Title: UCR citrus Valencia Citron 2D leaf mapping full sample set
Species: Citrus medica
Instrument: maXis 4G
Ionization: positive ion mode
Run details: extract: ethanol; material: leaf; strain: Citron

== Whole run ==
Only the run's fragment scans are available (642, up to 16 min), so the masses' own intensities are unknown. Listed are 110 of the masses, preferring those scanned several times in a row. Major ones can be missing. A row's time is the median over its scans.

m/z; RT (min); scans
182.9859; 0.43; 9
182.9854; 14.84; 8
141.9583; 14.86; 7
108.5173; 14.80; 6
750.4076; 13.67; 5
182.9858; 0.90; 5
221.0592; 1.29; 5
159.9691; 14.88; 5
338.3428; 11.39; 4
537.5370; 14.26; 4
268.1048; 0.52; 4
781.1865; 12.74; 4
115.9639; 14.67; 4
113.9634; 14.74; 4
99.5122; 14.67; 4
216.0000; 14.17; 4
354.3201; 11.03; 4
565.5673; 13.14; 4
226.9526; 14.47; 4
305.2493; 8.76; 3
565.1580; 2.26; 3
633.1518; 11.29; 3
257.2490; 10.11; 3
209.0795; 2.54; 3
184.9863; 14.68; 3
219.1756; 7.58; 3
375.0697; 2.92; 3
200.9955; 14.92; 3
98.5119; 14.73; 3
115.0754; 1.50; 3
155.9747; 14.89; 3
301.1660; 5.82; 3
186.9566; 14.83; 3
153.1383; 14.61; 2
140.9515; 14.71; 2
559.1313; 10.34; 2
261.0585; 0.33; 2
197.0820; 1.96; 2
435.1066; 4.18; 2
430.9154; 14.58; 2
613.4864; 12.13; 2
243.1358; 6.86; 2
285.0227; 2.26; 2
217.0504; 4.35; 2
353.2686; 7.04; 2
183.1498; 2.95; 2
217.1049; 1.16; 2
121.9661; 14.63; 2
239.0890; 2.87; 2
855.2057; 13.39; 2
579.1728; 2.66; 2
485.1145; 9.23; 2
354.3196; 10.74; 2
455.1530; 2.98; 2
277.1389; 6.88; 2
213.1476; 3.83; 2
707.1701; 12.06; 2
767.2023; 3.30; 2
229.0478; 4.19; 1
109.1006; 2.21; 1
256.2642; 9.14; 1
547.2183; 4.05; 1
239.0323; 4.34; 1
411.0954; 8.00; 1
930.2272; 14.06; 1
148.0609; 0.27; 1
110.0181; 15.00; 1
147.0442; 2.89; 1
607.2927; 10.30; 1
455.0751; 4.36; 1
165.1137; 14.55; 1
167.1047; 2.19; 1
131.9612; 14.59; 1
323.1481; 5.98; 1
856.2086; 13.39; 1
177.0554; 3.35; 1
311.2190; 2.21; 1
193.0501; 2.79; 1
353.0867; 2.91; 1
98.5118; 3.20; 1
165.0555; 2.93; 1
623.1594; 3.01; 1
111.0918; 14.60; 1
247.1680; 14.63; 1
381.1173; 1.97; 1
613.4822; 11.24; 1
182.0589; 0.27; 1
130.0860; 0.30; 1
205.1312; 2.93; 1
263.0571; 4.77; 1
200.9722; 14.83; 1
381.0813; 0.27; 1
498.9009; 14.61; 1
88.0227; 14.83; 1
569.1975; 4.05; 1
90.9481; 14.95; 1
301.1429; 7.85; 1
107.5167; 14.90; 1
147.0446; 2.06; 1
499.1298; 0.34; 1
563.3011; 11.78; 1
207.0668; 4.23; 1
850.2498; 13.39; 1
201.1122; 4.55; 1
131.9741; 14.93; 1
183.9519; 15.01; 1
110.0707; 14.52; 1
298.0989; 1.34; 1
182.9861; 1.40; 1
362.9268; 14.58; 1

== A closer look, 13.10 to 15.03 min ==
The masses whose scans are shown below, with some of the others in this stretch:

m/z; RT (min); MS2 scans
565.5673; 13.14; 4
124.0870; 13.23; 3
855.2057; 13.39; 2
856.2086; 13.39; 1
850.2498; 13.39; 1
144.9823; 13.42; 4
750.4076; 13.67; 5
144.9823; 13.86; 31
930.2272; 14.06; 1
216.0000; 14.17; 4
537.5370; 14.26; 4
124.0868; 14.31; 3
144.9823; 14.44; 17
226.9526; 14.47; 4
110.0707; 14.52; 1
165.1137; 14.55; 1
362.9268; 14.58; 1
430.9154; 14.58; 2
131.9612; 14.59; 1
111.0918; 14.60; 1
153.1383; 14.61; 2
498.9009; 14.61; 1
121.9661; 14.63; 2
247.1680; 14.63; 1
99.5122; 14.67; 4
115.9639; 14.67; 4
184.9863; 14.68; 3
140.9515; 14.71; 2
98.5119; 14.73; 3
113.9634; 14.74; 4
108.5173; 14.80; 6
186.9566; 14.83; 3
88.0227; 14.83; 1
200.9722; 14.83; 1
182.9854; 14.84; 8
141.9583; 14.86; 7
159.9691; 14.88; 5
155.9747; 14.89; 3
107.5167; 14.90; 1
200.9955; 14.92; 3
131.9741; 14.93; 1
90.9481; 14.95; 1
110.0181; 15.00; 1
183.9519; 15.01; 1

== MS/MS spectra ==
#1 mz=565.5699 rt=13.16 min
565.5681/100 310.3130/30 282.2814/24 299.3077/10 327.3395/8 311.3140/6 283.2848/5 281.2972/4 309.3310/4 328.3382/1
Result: The ion is C36H73N2O2+. This scan alone may not settle the call.

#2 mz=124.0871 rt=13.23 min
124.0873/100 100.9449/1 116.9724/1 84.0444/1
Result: The ion is C6H10N3+. This scan alone may not settle the call.

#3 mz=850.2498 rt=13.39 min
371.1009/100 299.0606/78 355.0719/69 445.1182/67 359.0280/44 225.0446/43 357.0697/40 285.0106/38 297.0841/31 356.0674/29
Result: Reads as siloxane background ion. This scan alone may not settle the call. Confidence 0.93.

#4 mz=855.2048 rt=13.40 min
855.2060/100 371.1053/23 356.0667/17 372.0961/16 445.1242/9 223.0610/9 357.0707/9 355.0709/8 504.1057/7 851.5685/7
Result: Ion formula probably C42H40NaO18+. This scan alone may not settle the call. Confidence 0.74.

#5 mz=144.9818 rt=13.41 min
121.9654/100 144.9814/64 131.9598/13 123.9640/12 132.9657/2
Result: Reads as inorganic or metal-containing ion. Confidence 0.80.

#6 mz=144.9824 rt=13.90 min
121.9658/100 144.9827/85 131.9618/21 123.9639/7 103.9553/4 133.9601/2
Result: Reads as inorganic or metal-containing ion. Confidence 0.80.

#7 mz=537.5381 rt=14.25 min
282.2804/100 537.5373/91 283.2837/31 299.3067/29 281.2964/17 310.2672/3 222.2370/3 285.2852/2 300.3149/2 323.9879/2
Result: Tentatively N-[2-(hexadecanoylamino)ethyl]hexadecanamide, CCCCCCCCCCCCCCCC(=O)NCCNC(=O)CCCCCCCCCCCCCCC or a related isomer (C34H68N2O2, [M+H]+). Confidence 0.66. Likely class: Fatty Acyls.

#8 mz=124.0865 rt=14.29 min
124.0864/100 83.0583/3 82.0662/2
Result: The ion is C6H10N3+. This scan alone may not settle the call.

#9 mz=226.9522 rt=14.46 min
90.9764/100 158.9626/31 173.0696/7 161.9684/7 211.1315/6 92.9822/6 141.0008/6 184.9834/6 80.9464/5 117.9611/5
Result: Reads as salt cluster ion. This scan alone may not settle the call. Confidence 0.95.

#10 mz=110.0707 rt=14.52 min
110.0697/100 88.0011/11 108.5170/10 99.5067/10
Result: Ion formula probably C5H8N3+. This scan alone may not settle the call.

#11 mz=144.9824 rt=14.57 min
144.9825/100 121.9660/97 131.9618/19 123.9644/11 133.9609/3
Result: Reads as inorganic or metal-containing ion. Confidence 0.80.

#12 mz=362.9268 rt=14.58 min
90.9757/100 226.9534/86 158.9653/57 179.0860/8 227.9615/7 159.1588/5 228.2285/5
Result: Reads as salt cluster ion. Confidence 0.80.

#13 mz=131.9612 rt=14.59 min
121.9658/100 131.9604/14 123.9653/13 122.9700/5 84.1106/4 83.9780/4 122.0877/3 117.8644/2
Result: Reads as inorganic or metal-containing ion. This scan alone may not settle the call. Confidence 0.75.

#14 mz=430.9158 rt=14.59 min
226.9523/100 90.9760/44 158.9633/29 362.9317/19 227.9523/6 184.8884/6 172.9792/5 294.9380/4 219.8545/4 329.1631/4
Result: Reads as salt cluster ion. Confidence 0.80.

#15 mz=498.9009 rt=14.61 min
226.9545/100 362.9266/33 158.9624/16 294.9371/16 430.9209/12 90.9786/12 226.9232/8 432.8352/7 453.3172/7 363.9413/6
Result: Reads as salt cluster ion. Confidence 0.80.

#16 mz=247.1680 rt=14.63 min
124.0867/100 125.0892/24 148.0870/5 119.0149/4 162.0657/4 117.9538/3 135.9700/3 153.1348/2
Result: Ion formula probably C16H23O2+. Confidence 0.54.

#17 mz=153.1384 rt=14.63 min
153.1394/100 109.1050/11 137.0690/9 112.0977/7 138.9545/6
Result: Ion formula probably C9H17N2+.

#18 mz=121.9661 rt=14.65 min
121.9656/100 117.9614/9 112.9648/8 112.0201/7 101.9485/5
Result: Reads as inorganic or metal-containing ion. This scan alone may not settle the call. Confidence 0.65.

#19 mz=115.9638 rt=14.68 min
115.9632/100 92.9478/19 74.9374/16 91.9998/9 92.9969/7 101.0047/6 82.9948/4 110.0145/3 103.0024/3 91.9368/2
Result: Reads as inorganic or metal-containing ion. This scan alone may not settle the call. Confidence 0.77.

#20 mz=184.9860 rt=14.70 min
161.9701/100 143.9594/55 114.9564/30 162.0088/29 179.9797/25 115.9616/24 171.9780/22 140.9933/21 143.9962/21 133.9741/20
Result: Reads as inorganic or metal-containing ion. This scan alone may not settle the call. Confidence 0.78.

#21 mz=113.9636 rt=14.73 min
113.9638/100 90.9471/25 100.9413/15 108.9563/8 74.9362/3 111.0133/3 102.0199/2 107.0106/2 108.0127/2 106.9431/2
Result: Reads as inorganic or metal-containing ion. Confidence 0.80.

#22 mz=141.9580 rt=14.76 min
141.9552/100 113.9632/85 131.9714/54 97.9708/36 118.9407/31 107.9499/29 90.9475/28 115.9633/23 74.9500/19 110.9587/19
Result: Reads as inorganic or metal-containing ion. This scan alone may not settle the call. Confidence 0.78.

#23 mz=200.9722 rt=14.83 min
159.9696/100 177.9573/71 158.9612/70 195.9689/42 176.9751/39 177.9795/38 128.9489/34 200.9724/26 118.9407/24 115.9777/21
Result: Reads as inorganic or metal-containing ion. Confidence 0.80.

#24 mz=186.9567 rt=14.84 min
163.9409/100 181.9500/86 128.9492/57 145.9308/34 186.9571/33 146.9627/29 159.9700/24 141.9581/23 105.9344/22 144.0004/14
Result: Reads as inorganic or metal-containing ion. Confidence 0.80.

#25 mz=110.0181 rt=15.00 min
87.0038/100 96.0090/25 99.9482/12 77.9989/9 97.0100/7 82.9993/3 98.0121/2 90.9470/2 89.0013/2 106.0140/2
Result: Reads as inorganic or metal-containing ion. Confidence 0.81.

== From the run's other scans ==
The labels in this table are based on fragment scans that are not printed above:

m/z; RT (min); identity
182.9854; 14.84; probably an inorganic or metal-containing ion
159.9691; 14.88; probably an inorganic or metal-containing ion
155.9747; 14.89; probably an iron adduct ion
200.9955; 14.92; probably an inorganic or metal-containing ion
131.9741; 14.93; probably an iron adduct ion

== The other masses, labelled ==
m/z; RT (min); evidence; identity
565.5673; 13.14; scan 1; probably C36H73N2O2+
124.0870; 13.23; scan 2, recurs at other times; probably C6H10N3+ (perhaps background, or a peak's tail)
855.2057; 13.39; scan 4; tentatively C42H40NaO18+
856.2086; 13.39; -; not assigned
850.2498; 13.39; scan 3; probably a siloxane background ion
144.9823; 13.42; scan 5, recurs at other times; probably an inorganic or metal-containing ion (perhaps background, or a peak's tail)
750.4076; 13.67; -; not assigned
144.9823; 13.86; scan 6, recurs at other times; probably an inorganic or metal-containing ion (perhaps background, or a peak's tail)
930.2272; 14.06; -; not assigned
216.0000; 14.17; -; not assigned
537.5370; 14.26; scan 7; tentatively N-[2-(hexadecanoylamino)ethyl]hexadecanamide or an isomer, C34H68N2O2 [M+H]+, usually a lab contaminant
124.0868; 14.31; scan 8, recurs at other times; probably C6H10N3+ (perhaps background, or a peak's tail)
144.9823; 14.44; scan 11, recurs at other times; probably an inorganic or metal-containing ion (perhaps background, or a peak's tail)
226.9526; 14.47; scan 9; probably a salt cluster ion
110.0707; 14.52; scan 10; tentatively C5H8N3+
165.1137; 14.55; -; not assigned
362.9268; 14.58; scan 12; probably a salt cluster ion
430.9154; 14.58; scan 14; probably a salt cluster ion
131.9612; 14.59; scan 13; probably an inorganic or metal-containing ion
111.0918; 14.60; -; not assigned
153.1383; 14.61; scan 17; tentatively C9H17N2+
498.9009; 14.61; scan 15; probably a salt cluster ion
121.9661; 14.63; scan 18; probably an inorganic or metal-containing ion
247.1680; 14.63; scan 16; tentatively C16H23O2+
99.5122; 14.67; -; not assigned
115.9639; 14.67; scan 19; probably an inorganic or metal-containing ion
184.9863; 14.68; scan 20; probably an inorganic or metal-containing ion
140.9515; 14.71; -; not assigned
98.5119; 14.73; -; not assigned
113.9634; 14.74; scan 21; probably an inorganic or metal-containing ion
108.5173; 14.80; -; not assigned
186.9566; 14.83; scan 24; probably an inorganic or metal-containing ion
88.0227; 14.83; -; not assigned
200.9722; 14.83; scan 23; probably an inorganic or metal-containing ion
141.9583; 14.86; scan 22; probably an inorganic or metal-containing ion
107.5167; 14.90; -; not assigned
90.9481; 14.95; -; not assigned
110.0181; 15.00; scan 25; probably an inorganic or metal-containing ion
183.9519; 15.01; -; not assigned